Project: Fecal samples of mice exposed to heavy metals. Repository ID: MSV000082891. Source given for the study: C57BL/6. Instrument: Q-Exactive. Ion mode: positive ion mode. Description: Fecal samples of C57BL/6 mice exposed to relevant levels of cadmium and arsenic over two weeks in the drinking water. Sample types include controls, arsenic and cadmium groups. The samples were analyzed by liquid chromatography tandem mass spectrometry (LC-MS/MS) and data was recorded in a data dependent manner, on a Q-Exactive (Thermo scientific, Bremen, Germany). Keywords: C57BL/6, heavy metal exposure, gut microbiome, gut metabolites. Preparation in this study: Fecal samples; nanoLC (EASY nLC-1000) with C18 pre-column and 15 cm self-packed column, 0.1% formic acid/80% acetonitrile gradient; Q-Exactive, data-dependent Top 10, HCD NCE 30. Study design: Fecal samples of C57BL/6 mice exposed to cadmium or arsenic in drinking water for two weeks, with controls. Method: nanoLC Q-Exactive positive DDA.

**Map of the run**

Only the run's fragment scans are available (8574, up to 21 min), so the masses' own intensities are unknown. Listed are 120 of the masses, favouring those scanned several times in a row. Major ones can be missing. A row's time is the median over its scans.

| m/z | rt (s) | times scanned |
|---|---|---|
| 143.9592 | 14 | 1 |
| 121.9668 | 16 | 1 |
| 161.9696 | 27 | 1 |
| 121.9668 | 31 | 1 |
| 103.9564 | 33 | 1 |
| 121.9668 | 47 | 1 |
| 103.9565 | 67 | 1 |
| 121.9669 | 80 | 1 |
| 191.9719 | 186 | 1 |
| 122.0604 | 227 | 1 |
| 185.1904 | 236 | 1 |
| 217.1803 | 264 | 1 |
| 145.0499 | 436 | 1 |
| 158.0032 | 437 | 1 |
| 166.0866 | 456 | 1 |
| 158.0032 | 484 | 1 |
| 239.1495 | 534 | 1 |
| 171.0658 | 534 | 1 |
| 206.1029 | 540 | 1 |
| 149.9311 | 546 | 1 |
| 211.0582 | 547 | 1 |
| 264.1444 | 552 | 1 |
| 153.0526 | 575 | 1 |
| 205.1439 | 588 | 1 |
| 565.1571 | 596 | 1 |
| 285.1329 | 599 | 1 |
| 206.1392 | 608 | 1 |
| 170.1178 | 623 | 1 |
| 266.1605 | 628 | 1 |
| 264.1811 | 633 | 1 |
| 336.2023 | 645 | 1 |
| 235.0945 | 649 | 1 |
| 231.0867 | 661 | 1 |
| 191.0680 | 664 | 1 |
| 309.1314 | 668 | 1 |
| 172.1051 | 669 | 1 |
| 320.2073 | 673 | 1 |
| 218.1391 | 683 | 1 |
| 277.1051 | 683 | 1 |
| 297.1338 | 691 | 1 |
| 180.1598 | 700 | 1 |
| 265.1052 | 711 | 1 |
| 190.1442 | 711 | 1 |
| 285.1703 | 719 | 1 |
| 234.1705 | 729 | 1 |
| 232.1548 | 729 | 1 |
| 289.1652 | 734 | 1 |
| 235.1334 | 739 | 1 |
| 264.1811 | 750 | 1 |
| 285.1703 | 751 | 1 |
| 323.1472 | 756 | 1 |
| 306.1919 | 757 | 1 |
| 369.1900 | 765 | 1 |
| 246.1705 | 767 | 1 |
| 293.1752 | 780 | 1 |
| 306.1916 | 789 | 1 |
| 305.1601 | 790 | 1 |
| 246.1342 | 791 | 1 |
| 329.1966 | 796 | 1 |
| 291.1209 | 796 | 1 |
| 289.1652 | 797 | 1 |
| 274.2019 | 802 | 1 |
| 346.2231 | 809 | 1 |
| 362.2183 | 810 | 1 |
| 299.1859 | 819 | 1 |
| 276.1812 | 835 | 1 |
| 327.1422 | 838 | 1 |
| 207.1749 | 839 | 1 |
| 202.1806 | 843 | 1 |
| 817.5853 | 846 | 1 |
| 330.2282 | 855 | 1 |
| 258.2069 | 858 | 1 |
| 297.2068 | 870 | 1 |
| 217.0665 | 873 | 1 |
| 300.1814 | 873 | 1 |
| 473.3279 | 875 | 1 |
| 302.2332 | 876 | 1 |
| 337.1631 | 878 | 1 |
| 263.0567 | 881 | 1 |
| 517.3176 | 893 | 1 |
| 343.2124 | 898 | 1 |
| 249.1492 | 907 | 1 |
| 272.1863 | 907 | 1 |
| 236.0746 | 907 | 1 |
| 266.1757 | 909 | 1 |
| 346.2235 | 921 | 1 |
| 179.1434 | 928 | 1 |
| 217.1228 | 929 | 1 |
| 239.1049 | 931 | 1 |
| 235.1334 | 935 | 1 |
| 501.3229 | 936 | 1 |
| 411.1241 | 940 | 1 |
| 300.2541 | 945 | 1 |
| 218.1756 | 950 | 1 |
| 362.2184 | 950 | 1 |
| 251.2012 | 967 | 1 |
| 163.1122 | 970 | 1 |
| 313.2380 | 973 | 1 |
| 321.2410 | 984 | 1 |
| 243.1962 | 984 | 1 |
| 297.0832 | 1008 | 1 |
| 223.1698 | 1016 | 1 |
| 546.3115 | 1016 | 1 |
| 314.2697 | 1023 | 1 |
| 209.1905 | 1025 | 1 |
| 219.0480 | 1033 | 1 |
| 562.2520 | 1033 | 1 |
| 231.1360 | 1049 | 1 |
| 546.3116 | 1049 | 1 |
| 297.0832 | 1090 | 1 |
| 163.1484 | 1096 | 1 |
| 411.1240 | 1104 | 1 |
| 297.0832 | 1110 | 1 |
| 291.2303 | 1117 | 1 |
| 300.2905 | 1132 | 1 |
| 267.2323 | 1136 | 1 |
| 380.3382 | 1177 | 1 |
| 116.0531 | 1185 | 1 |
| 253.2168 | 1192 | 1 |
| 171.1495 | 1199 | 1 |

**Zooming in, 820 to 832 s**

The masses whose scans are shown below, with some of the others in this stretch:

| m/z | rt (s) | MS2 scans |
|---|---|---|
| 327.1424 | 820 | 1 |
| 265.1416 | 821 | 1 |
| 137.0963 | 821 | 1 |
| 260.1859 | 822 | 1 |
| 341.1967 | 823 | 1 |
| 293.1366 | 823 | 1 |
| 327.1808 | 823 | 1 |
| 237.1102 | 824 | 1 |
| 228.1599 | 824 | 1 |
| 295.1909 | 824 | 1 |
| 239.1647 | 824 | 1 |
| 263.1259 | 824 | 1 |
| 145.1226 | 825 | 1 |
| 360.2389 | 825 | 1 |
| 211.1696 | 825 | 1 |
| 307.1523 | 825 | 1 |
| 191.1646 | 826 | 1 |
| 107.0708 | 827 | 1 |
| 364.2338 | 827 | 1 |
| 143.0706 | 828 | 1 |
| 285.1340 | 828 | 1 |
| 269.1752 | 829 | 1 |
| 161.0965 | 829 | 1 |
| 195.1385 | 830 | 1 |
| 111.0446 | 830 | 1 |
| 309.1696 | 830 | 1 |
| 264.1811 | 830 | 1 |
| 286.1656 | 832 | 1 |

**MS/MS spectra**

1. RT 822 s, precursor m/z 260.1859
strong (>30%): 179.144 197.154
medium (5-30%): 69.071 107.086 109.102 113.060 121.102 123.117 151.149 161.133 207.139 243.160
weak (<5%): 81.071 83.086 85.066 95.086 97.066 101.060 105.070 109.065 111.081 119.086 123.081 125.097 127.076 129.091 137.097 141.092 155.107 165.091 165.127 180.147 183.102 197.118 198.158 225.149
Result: Composition C13H26NO4+; not identified further. Confidence 1.00.
Assigned peaks: m/z 243.160 C13H23O4+ loss of NH3 | m/z 207.139 C13H19O2+ loss of 2 H2O + NH3 | m/z 197.154 C12H21O2+ loss of CH5NO2 | m/z 179.144 C12H19O+ | m/z 161.133 C12H17+ | m/z 151.149 C11H19+ loss of C2H7NO4 | m/z 129.091 C7H13O2+ loss of C6H13NO2 | m/z 123.117 C9H15+ loss of C4H11NO4 | m/z 123.081 C8H11O+ | m/z 121.102 C9H13+ | m/z 119.086 C9H11+ | m/z 113.060 C6H9O2+ loss of C7H17NO2 | m/z 109.102 C8H13+ loss of C5H13NO4 | m/z 107.086 C8H11+ | m/z 95.086 C7H11+ loss of C6H15NO4 | m/z 69.071 C5H9+ loss of C8H17NO4

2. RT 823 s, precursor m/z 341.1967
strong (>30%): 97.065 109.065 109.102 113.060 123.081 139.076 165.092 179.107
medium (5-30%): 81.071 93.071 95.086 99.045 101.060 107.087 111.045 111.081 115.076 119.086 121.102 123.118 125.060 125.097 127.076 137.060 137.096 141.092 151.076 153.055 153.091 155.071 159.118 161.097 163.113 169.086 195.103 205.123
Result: Ion formula probably C18H29O6+. Confidence 0.80.
Assigned peaks: m/z 205.123 C13H17O2+ loss of C5H12O4 | m/z 195.103 C11H15O3+ loss of C7H14O3 | m/z 179.107 C11H15O2+ loss of C7H14O4 | m/z 169.086 C9H13O3+ loss of C9H16O3 | m/z 165.092 C10H13O2+ loss of C8H16O4 | m/z 163.113 C11H15O+ loss of C7H14O5 | m/z 161.097 C11H13O+ loss of C7H16O5 | m/z 159.118 C12H15+ loss of C6H14O6 | m/z 155.071 C8H11O3+ loss of C10H18O3 | m/z 153.091 C9H13O2+ loss of C9H16O4 | m/z 153.055 C8H9O3+ loss of C10H20O3 | m/z 151.076 C9H11O2+ loss of C9H18O4 | m/z 141.092 C8H13O2+ | m/z 139.076 C8H11O2+ | m/z 137.096 C9H13O+ | m/z 137.060 C8H9O2+ | m/z 127.076 C7H11O2+ | m/z 125.097 C8H13O+ | m/z 125.060 C7H9O2+ | m/z 123.118 C9H15+ | m/z 123.081 C8H11O+ | m/z 121.102 C9H13+ | m/z 119.086 C9H11+ | m/z 115.076 C6H11O2+ | m/z 113.060 C6H9O2+ | m/z 111.081 C7H11O+ | m/z 111.045 C6H7O2+ | m/z 109.102 C8H13+ | m/z 109.065 C7H9O+ | m/z 107.087 C8H11+ | m/z 101.060 C5H9O2+ | m/z 99.045 C5H7O2+ | m/z 97.065 C6H9O+ | m/z 95.086 C7H11+ | m/z 93.071 C7H9+ | m/z 81.071 C6H9+

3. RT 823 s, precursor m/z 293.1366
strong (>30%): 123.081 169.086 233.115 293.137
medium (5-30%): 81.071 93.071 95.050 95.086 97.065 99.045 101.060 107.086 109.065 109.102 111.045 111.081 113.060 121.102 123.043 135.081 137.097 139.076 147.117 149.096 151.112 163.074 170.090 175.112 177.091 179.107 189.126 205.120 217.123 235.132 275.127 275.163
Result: Ion formula probably C14H22NaO5+. Confidence 0.79.
Assigned peaks: m/z 293.137 C14H22NaO5+ (precursor) | m/z 275.127 C14H20NaO4+ loss of H2O | m/z 235.132 C12H20NaO3+ loss of C2H2O2 | m/z 233.115 C12H18NaO3+ loss of C2H4O2 | m/z 217.123 C14H17O2+ | m/z 205.120 C11H18NaO2+ loss of C3H4O3 | m/z 189.126 C11H18NaO+ loss of C3H4O4 | m/z 179.107 C11H15O2+ loss of C3H7NaO3 | m/z 175.112 C12H15O+ | m/z 169.086 C9H13O3+ loss of C5H9NaO2 | m/z 163.074 C8H12NaO2+ loss of C6H10O3 | m/z 151.112 C10H15O+ loss of C4H7NaO4 | m/z 149.096 C10H13O+ loss of C4H9NaO4 | m/z 147.117 C11H15+ loss of C3H7NaO5 | m/z 139.076 C8H11O2+ loss of C6H11NaO3 | m/z 137.097 C9H13O+ loss of C5H9NaO4 | m/z 135.081 C9H11O+ loss of C5H11NaO4 | m/z 123.081 C8H11O+ loss of C6H11NaO4 | m/z 123.043 C5H8NaO2+ loss of C9H14O3 | m/z 121.102 C9H13+ loss of C5H9NaO5 | m/z 113.060 C6H9O2+ loss of C8H13NaO3 | m/z 111.081 C7H11O+ loss of C7H11NaO4 | m/z 111.045 C6H7O2+ loss of C8H15NaO3 | m/z 109.102 C8H13+ loss of C6H9NaO5 | m/z 109.065 C7H9O+ loss of C7H13NaO4 | m/z 107.086 C8H11+ loss of C6H11NaO5 | m/z 101.060 C5H9O2+ loss of C9H13NaO3 | m/z 99.045 C5H7O2+ loss of C9H15NaO3 | m/z 97.065 C6H9O+ loss of C8H13NaO4 | m/z 95.086 C7H11+ loss of C7H11NaO5 | m/z 95.050 C6H7O+ loss of C8H15NaO4 | m/z 93.071 C7H9+ | m/z 81.071 C6H9+

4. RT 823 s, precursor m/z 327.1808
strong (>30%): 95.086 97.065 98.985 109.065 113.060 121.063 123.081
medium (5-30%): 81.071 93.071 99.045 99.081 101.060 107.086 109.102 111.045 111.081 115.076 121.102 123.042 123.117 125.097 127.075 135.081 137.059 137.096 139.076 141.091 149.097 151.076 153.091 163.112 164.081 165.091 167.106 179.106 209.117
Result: Ion formula probably C17H27O6+. This ion alone may not settle the call. Confidence 0.75.
Assigned peaks: m/z 209.117 C12H17O3+ loss of C5H10O3 | m/z 165.091 C10H13O2+ loss of C7H14O4 | m/z 163.112 C11H15O+ loss of C6H12O5 | m/z 153.091 C9H13O2+ loss of C8H14O4 | m/z 151.076 C9H11O2+ loss of C8H16O4 | m/z 149.097 C10H13O+ loss of C7H14O5 | m/z 141.091 C8H13O2+ loss of C9H14O4 | m/z 139.076 C8H11O2+ loss of C9H16O4 | m/z 137.096 C9H13O+ loss of C8H14O5 | m/z 135.081 C9H11O+ loss of C8H16O5 | m/z 127.075 C7H11O2+ | m/z 125.097 C8H13O+ | m/z 123.117 C9H15+ | m/z 123.081 C8H11O+ | m/z 121.102 C9H13+ | m/z 115.076 C6H11O2+ | m/z 113.060 C6H9O2+ | m/z 111.081 C7H11O+ | m/z 111.045 C6H7O2+ | m/z 109.102 C8H13+ | m/z 109.065 C7H9O+ | m/z 107.086 C8H11+ | m/z 101.060 C5H9O2+ | m/z 99.081 C6H11O+ | m/z 99.045 C5H7O2+ | m/z 97.065 C6H9O+ | m/z 95.086 C7H11+ | m/z 93.071 C7H9+ | m/z 81.071 C6H9+

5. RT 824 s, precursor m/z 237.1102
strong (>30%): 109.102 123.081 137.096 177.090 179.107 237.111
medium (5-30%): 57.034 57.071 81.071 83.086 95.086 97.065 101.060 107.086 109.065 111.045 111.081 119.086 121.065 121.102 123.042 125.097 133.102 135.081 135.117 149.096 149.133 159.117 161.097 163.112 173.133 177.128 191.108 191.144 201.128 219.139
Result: Ion formula probably C11H18NaO4+. Confidence 0.59.
Assigned peaks: m/z 237.111 C11H18NaO4+ (precursor) | m/z 179.107 C11H15O2+ | m/z 177.090 C9H14NaO2+ loss of C2H4O2 | m/z 163.112 C11H15O+ | m/z 161.097 C11H13O+ | m/z 149.096 C10H13O+ | m/z 137.096 C9H13O+ loss of C2H5NaO3 | m/z 135.117 C10H15+ loss of CH3NaO4 | m/z 135.081 C9H11O+ | m/z 133.102 C10H13+ | m/z 125.097 C8H13O+ loss of C3H5NaO3 | m/z 123.081 C8H11O+ loss of C3H7NaO3 | m/z 123.042 C5H8NaO2+ loss of C6H10O2 | m/z 121.102 C9H13+ loss of C2H5NaO4 | m/z 121.065 C8H9O+ | m/z 119.086 C9H11+ | m/z 111.081 C7H11O+ loss of C4H7NaO3 | m/z 111.045 C6H7O2+ loss of C5H11NaO2 | m/z 109.102 C8H13+ loss of C3H5NaO4 | m/z 109.065 C7H9O+ loss of C4H9NaO3 | m/z 107.086 C8H11+ loss of C3H7NaO4 | m/z 101.060 C5H9O2+ loss of C6H9NaO2 | m/z 97.065 C6H9O+ loss of C5H9NaO3 | m/z 95.086 C7H11+ loss of C4H7NaO4 | m/z 83.086 C6H11+ loss of C5H7NaO4 | m/z 81.071 C6H9+ loss of C5H9NaO4 | m/z 57.071 C4H9+ loss of C7H9NaO4 | m/z 57.034 C3H5O+ loss of C8H13NaO3

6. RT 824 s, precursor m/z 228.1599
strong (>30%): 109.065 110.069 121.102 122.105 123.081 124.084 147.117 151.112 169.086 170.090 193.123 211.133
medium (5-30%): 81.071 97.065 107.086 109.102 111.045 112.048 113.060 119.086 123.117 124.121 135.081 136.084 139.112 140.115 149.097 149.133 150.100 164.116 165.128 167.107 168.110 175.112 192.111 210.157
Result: Likely formula C12H18O3 ([M+NH4]+, ion C12H22NO3+). Confidence 0.99.
Assigned peaks: m/z 211.133 C12H19O3+ loss of NH3 | m/z 193.123 C12H17O2+ loss of H2O + NH3 | m/z 175.112 C12H15O+ loss of 2 H2O + NH3 | m/z 169.086 C9H13O3+ loss of C3H9N | m/z 167.107 C10H15O2+ loss of C2H7NO | m/z 165.128 C11H17O+ loss of CH5NO2 | m/z 151.112 C10H15O+ loss of C2H7NO2 | m/z 149.133 C11H17+ loss of CH5NO3 | m/z 149.097 C10H13O+ | m/z 147.117 C11H15+ | m/z 139.112 C9H15O+ loss of C3H7NO2 | m/z 135.081 C9H11O+ | m/z 123.117 C9H15+ loss of C3H7NO3 | m/z 123.081 C8H11O+ loss of C4H11NO2 | m/z 121.102 C9H13+ loss of C3H9NO3 | m/z 119.086 C9H11+ | m/z 113.060 C6H9O2+ loss of C6H13NO | m/z 111.045 C6H7O2+ loss of C6H15NO | m/z 109.102 C8H13+ loss of C4H9NO3 | m/z 109.065 C7H9O+ loss of C5H13NO2 | m/z 107.086 C8H11+ loss of C4H11NO3 | m/z 97.065 C6H9O+ loss of C6H13NO2 | m/z 81.071 C6H9+ loss of C6H13NO3

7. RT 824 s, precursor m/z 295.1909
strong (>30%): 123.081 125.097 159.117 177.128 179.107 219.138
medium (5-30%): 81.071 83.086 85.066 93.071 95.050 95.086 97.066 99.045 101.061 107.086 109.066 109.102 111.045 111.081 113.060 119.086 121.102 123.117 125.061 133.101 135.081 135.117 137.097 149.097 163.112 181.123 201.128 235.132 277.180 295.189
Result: Composition C17H27O4+; not identified further. Confidence 0.99.
Assigned peaks: m/z 295.189 C17H27O4+ (precursor) | m/z 219.138 C14H19O2+ loss of C3H8O2 | m/z 201.128 C14H17O+ | m/z 181.123 C11H17O2+ loss of C6H10O2 | m/z 179.107 C11H15O2+ loss of C6H12O2 | m/z 177.128 C12H17O+ loss of C5H10O3 | m/z 163.112 C11H15O+ loss of C6H12O3 | m/z 159.117 C12H15+ loss of C5H12O4 | m/z 149.097 C10H13O+ loss of C7H14O3 | m/z 137.097 C9H13O+ loss of C8H14O3 | m/z 135.117 C10H15+ loss of C7H12O4 | m/z 135.081 C9H11O+ loss of C8H16O3 | m/z 133.101 C10H13+ loss of C7H14O4 | m/z 125.097 C8H13O+ loss of C9H14O3 | m/z 125.061 C7H9O2+ loss of C10H18O2 | m/z 123.117 C9H15+ loss of C8H12O4 | m/z 123.081 C8H11O+ loss of C9H16O3 | m/z 121.102 C9H13+ loss of C8H14O4 | m/z 119.086 C9H11+ loss of C8H16O4 | m/z 113.060 C6H9O2+ loss of C11H18O2 | m/z 111.081 C7H11O+ loss of C10H16O3 | m/z 111.045 C6H7O2+ loss of C11H20O2 | m/z 109.102 C8H13+ loss of C9H14O4 | m/z 109.066 C7H9O+ loss of C10H18O3 | m/z 107.086 C8H11+ loss of C9H16O4 | m/z 101.061 C5H9O2+ loss of C12H18O2 | m/z 99.045 C5H7O2+ loss of C12H20O2 | m/z 97.066 C6H9O+ loss of C11H18O3 | m/z 95.086 C7H11+ | m/z 95.050 C6H7O+ | m/z 93.071 C7H9+ | m/z 85.066 C5H9O+ | m/z 83.086 C6H11+ | m/z 81.071 C6H9+

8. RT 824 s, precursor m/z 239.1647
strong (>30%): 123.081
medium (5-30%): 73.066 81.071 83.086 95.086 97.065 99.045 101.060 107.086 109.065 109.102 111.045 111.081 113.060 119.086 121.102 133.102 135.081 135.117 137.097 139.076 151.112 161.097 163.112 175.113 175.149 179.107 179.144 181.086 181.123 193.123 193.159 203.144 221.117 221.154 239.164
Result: Composition C14H23O3+; not identified further. Confidence 1.00.
Assigned peaks: m/z 239.164 C14H23O3+ (precursor) | m/z 221.154 C14H21O2+ loss of H2O | m/z 203.144 C14H19O+ loss of 2 H2O | m/z 193.123 C12H17O2+ loss of C2H6O | m/z 181.123 C11H17O2+ loss of C3H6O | m/z 181.086 C10H13O3+ loss of C4H10 | m/z 179.144 C12H19O+ loss of C2H4O2 | m/z 179.107 C11H15O2+ loss of C3H8O | m/z 175.149 C13H19+ loss of CH2O2 + H2O | m/z 175.113 C12H15O+ | m/z 163.112 C11H15O+ loss of C3H8O2 | m/z 161.097 C11H13O+ | m/z 151.112 C10H15O+ loss of C4H8O2 | m/z 139.076 C8H11O2+ loss of C6H12O | m/z 137.097 C9H13O+ loss of C5H10O2 | m/z 135.117 C10H15+ loss of C4H8O3 | m/z 135.081 C9H11O+ loss of C5H12O2 | m/z 133.102 C10H13+ loss of C4H10O3 | m/z 123.081 C8H11O+ loss of C6H12O2 | m/z 121.102 C9H13+ loss of C5H10O3 | m/z 119.086 C9H11+ loss of C5H12O3 | m/z 113.060 C6H9O2+ loss of C8H14O | m/z 111.081 C7H11O+ loss of C7H12O2 | m/z 111.045 C6H7O2+ loss of C8H16O | m/z 109.102 C8H13+ loss of C6H10O3 | m/z 109.065 C7H9O+ loss of C7H14O2 | m/z 107.086 C8H11+ loss of C6H12O3 | m/z 101.060 C5H9O2+ loss of C9H14O | m/z 99.045 C5H7O2+ loss of C9H16O | m/z 97.065 C6H9O+ loss of C8H14O2 | m/z 95.086 C7H11+ loss of C7H12O3 | m/z 83.086 C6H11+ loss of C8H12O3 | m/z 81.071 C6H9+ loss of C8H14O3 | m/z 73.066 C4H9O+ loss of C10H14O2

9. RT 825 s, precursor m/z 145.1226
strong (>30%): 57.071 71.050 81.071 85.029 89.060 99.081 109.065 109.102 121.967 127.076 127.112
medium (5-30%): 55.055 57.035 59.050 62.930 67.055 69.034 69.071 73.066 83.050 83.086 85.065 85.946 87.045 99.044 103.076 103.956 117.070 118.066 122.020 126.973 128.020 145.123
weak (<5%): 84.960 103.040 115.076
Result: Likely formula C8H16O2 ([M+H]+, ion C8H17O2+). Confidence 0.97.
Assigned peaks: m/z 145.123 C8H17O2+ (precursor) | m/z 127.112 C8H15O+ loss of H2O | m/z 115.076 C6H11O2+ loss of C2H6 | m/z 109.102 C8H13+ loss of 2 H2O | m/z 103.076 C5H11O2+ loss of C3H6 | m/z 99.081 C6H11O+ loss of C2H6O | m/z 87.045 C4H7O2+ loss of C4H10 | m/z 85.065 C5H9O+ loss of C3H8O | m/z 83.086 C6H11+ loss of C2H6O2 | m/z 83.050 C5H7O+ | m/z 81.071 C6H9+ | m/z 73.066 C4H9O+ loss of C4H8O | m/z 71.050 C4H7O+ loss of C4H10O | m/z 69.071 C5H9+ loss of C3H8O2 | m/z 69.034 C4H5O+ | m/z 67.055 C5H7+ | m/z 59.050 C3H7O+ loss of C5H10O | m/z 57.071 C4H9+ loss of C4H8O2 | m/z 57.035 C3H5O+ loss of C5H12O | m/z 55.055 C4H7+ loss of C4H10O2
Possible structures for C8H16O2 [M+H]+ (probability): 5-Hydroxy-4-octanone, CCCC(=O)C(O)CCC, p=6% | oct-5-ene-1,4-diol, CCC=CC(O)CCCO, p=6% | 6-methylhept-6-ene-1,5-diol, C=C(C)C(O)CCCCO, p=5% | 6-methylhept-3-ene-2,5-diol, CC(O)C=CC(O)C(C)C, p=4% | not listed, p=79%

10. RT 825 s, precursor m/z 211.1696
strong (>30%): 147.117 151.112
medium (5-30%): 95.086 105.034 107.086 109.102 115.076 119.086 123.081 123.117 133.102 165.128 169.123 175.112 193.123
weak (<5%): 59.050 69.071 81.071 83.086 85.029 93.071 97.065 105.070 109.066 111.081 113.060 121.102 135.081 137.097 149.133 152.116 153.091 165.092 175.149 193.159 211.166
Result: Likely formula C13H22O2 ([M+H]+, ion C13H23O2+). Confidence 0.85.
Assigned peaks: m/z 175.149 C13H19+ loss of 2 H2O | m/z 169.123 C10H17O2+ loss of C3H6 | m/z 165.128 C11H17O+ loss of C2H6O | m/z 151.112 C10H15O+ loss of C3H8O | m/z 149.133 C11H17+ loss of C2H6O2 | m/z 147.117 C11H15+ | m/z 133.102 C10H13+ | m/z 123.117 C9H15+ loss of C4H8O2 | m/z 123.081 C8H11O+ loss of C5H12O | m/z 121.102 C9H13+ loss of C4H10O2 | m/z 115.076 C6H11O2+ loss of C7H12 | m/z 113.060 C6H9O2+ loss of C7H14 | m/z 109.102 C8H13+ loss of C5H10O2 | m/z 107.086 C8H11+ loss of C5H12O2 | m/z 95.086 C7H11+ loss of C6H12O2 | m/z 69.071 C5H9+ loss of C8H14O2

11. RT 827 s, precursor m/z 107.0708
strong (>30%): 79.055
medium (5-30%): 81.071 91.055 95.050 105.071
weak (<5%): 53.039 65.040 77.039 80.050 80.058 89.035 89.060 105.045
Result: Composition C4H11O3+; not identified further. Much of the strong signal is not assigned to this ion.

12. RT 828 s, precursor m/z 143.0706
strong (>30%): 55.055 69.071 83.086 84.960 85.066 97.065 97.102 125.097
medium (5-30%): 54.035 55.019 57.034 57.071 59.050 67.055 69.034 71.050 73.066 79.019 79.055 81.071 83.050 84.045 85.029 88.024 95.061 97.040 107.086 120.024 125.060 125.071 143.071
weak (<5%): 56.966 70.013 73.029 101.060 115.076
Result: Likely formula C7H10O3 ([M+H]+, ion C7H11O3+). Confidence 0.75.
Assigned peaks: m/z 143.071 C7H11O3+ (precursor) | m/z 125.060 C7H9O2+ loss of H2O | m/z 115.076 C6H11O2+ loss of CO | m/z 101.060 C5H9O2+ loss of C2H2O | m/z 97.065 C6H9O+ loss of CH2O2 | m/z 85.066 C5H9O+ loss of C2H2O2 | m/z 85.029 C4H5O2+ loss of C3H6O | m/z 83.050 C5H7O+ loss of C2H4O2 | m/z 81.071 C6H9+ loss of CH2O3 | m/z 79.055 C6H7+ loss of CH2O2 + H2O | m/z 79.019 C5H3O+ | m/z 73.066 C4H9O+ loss of C3H2O2 | m/z 71.050 C4H7O+ loss of C3H4O2 | m/z 69.071 C5H9+ loss of C2H2O3 | m/z 69.034 C4H5O+ loss of C3H6O2 | m/z 67.055 C5H7+ loss of C2H4O3 | m/z 59.050 C3H7O+ loss of C4H4O2 | m/z 57.071 C4H9+ loss of C3H2O3 | m/z 57.034 C3H5O+ loss of C4H6O2 | m/z 55.055 C4H7+ loss of C3H4O3 | m/z 55.019 C3H3O+ loss of C4H8O2

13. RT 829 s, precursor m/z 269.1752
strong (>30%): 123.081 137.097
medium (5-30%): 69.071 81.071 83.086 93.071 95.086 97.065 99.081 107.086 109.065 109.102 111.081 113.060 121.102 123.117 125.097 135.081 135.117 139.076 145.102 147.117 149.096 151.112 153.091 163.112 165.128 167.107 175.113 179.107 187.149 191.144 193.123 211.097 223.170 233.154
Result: Composition C15H25O4+; not identified further. Confidence 1.00.
Assigned peaks: m/z 233.154 C15H21O2+ loss of 2 H2O | m/z 223.170 C14H23O2+ loss of CH2O2 | m/z 211.097 C11H15O4+ loss of C4H10 | m/z 193.123 C12H17O2+ loss of C3H8O2 | m/z 191.144 C13H19O+ loss of C2H6O3 | m/z 187.149 C14H19+ | m/z 179.107 C11H15O2+ loss of C4H10O2 | m/z 175.113 C12H15O+ | m/z 167.107 C10H15O2+ loss of C5H10O2 | m/z 165.128 C11H17O+ loss of C4H8O3 | m/z 163.112 C11H15O+ loss of C4H10O3 | m/z 153.091 C9H13O2+ loss of C6H12O2 | m/z 151.112 C10H15O+ loss of C5H10O3 | m/z 149.096 C10H13O+ loss of C5H12O3 | m/z 147.117 C11H15+ loss of C4H10O4 | m/z 145.102 C11H13+ | m/z 139.076 C8H11O2+ loss of C7H14O2 | m/z 137.097 C9H13O+ loss of C6H12O3 | m/z 135.117 C10H15+ loss of C5H10O4 | m/z 135.081 C9H11O+ loss of C6H14O3 | m/z 125.097 C8H13O+ loss of C7H12O3 | m/z 123.117 C9H15+ loss of C6H10O4 | m/z 123.081 C8H11O+ loss of C7H14O3 | m/z 121.102 C9H13+ loss of C6H12O4 | m/z 113.060 C6H9O2+ loss of C9H16O2 | m/z 111.081 C7H11O+ loss of C8H14O3 | m/z 109.102 C8H13+ loss of C7H12O4 | m/z 109.065 C7H9O+ loss of C8H16O3 | m/z 107.086 C8H11+ loss of C7H14O4 | m/z 99.081 C6H11O+ loss of C9H14O3 | m/z 97.065 C6H9O+ loss of C9H16O3 | m/z 95.086 C7H11+ loss of C8H14O4 | m/z 93.071 C7H9+ loss of C8H16O4 | m/z 83.086 C6H11+ loss of C9H14O4 | m/z 81.071 C6H9+ loss of C9H16O4 | m/z 69.071 C5H9+

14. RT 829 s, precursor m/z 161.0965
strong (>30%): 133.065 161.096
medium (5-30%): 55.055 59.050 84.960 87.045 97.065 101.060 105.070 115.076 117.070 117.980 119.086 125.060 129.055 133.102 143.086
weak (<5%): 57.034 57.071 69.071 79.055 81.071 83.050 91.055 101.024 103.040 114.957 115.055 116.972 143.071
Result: Ion formula probably C11H13O+. Confidence 0.78.
Assigned peaks: m/z 161.096 C11H13O+ (precursor) | m/z 143.086 C11H11+ loss of H2O | m/z 133.102 C10H13+ loss of CO | m/z 133.065 C9H9O+ loss of C2H4 | m/z 119.086 C9H11+ loss of C2H2O | m/z 117.070 C9H9+ loss of C2H4O | m/z 115.055 C9H7+ loss of C2H6O | m/z 105.070 C8H9+ loss of C3H4O | m/z 97.065 C6H9O+ loss of C5H4 | m/z 91.055 C7H7+ loss of C4H6O | m/z 79.055 C6H7+ loss of C5H6O | m/z 69.071 C5H9+ loss of C6H4O | m/z 59.050 C3H7O+ loss of C8H6 | m/z 55.055 C4H7+ loss of C7H6O

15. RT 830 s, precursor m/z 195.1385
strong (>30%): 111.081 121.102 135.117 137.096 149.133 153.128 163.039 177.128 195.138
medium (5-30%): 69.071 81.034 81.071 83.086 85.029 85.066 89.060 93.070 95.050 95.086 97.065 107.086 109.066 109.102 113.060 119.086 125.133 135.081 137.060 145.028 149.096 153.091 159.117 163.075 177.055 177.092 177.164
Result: Composition C12H19O2+; not identified further. Confidence 0.99.
Assigned peaks: m/z 195.138 C12H19O2+ (precursor) | m/z 177.128 C12H17O+ loss of H2O | m/z 159.117 C12H15+ loss of 2 H2O | m/z 153.128 C10H17O+ loss of C2H2O | m/z 153.091 C9H13O2+ loss of C3H6 | m/z 149.133 C11H17+ loss of CH2O2 | m/z 149.096 C10H13O+ loss of C2H6O | m/z 137.096 C9H13O+ loss of C3H6O | m/z 137.060 C8H9O2+ loss of C4H10 | m/z 135.117 C10H15+ loss of C2H4O2 | m/z 135.081 C9H11O+ loss of C3H8O | m/z 125.133 C9H17+ loss of C3H2O2 | m/z 121.102 C9H13+ loss of C3H6O2 | m/z 119.086 C9H11+ loss of C3H8O2 | m/z 113.060 C6H9O2+ loss of C6H10 | m/z 111.081 C7H11O+ loss of C5H8O | m/z 109.102 C8H13+ loss of C4H6O2 | m/z 109.066 C7H9O+ loss of C5H10O | m/z 107.086 C8H11+ loss of C4H8O2 | m/z 97.065 C6H9O+ loss of C6H10O | m/z 95.086 C7H11+ loss of C5H8O2 | m/z 95.050 C6H7O+ loss of C6H12O | m/z 93.070 C7H9+ loss of C5H10O2 | m/z 85.066 C5H9O+ loss of C7H10O | m/z 85.029 C4H5O2+ loss of C8H14 | m/z 83.086 C6H11+ loss of C6H8O2 | m/z 81.071 C6H9+ loss of C6H10O2 | m/z 81.034 C5H5O+ loss of C7H14O | m/z 69.071 C5H9+ loss of C7H10O2

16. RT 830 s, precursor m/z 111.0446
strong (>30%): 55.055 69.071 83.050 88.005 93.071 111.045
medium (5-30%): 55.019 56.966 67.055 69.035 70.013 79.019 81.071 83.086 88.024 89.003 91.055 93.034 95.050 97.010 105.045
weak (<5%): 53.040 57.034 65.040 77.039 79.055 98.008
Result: Likely formula C6H6O2 ([M+H]+, ion C6H7O2+).

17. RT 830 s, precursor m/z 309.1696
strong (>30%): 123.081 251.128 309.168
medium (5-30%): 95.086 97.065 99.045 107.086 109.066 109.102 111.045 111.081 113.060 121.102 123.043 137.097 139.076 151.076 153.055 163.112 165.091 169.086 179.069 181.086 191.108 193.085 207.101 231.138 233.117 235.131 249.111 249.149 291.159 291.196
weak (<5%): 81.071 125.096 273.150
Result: Ion formula probably C17H25O5+. Confidence 0.76.
Assigned peaks: m/z 309.168 C17H25O5+ (precursor) | m/z 273.150 C17H21O3+ loss of 2 H2O | m/z 251.128 C14H19O4+ loss of C3H6O | m/z 249.149 C15H21O3+ loss of C2H4O2 | m/z 231.138 C15H19O2+ loss of C2H6O3 | m/z 191.108 C12H15O2+ loss of C5H10O3 | m/z 181.086 C10H13O3+ loss of C7H12O2 | m/z 169.086 C9H13O3+ loss of C8H12O2 | m/z 165.091 C10H13O2+ loss of C7H12O3 | m/z 163.112 C11H15O+ loss of C6H10O4 | m/z 153.055 C8H9O3+ loss of C9H16O2 | m/z 151.076 C9H11O2+ loss of C8H14O3 | m/z 139.076 C8H11O2+ loss of C9H14O3 | m/z 137.097 C9H13O+ loss of C8H12O4 | m/z 125.096 C8H13O+ loss of C9H12O4 | m/z 123.081 C8H11O+ loss of C9H14O4 | m/z 121.102 C9H13+ loss of C8H12O5 | m/z 113.060 C6H9O2+ loss of C11H16O3 | m/z 111.081 C7H11O+ loss of C10H14O4 | m/z 111.045 C6H7O2+ loss of C11H18O3 | m/z 109.102 C8H13+ | m/z 109.066 C7H9O+ | m/z 107.086 C8H11+ | m/z 99.045 C5H7O2+ | m/z 97.065 C6H9O+ | m/z 95.086 C7H11+ | m/z 81.071 C6H9+

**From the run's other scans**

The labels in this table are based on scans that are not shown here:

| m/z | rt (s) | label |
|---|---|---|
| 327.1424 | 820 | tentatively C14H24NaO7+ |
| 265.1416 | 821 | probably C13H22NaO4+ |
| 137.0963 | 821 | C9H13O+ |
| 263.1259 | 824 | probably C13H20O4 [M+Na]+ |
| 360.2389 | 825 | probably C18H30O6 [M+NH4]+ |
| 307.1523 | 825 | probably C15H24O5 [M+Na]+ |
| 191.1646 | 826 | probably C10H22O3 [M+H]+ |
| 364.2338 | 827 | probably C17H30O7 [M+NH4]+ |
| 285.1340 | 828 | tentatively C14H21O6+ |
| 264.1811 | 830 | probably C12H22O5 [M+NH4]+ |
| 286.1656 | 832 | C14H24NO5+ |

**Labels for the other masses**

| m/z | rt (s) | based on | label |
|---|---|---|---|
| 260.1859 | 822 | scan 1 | C13H26NO4+ |
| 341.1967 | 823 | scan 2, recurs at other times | tentatively C18H29O6+ (perhaps background, or a peak's tail) |
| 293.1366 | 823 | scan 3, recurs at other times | tentatively C14H22NaO5+ (perhaps background, or a peak's tail) |
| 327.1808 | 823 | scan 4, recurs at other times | tentatively C17H27O6+ (perhaps background, or a peak's tail) |
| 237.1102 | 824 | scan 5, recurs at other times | tentatively C11H18NaO4+ (perhaps background, or a peak's tail) |
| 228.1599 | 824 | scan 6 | probably C12H18O3 [M+NH4]+ |
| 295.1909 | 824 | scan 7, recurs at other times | C17H27O4+ (perhaps background, or a peak's tail) |
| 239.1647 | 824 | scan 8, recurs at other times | C14H23O3+ (perhaps background, or a peak's tail) |
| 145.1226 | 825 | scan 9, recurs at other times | probably C8H16O2 [M+H]+ (perhaps background, or a peak's tail) |
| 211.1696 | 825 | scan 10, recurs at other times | probably C13H22O2 [M+H]+ (perhaps background, or a peak's tail) |
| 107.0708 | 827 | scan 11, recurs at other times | probably C4H11O3+ (the spectrum may be mixed) (perhaps background, or a peak's tail) |
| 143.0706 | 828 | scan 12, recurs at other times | probably C7H10O3 [M+H]+ (perhaps background, or a peak's tail) |
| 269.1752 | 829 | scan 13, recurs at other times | C15H25O4+ (perhaps background, or a peak's tail) |
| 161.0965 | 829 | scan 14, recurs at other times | tentatively C11H13O+ (perhaps background, or a peak's tail) |
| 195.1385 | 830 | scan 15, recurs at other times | C12H19O2+ (perhaps background, or a peak's tail) |
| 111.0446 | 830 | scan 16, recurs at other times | probably C6H6O2 [M+H]+ (perhaps background, or a peak's tail) |
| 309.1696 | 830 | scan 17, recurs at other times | tentatively C17H25O5+ (perhaps background, or a peak's tail) |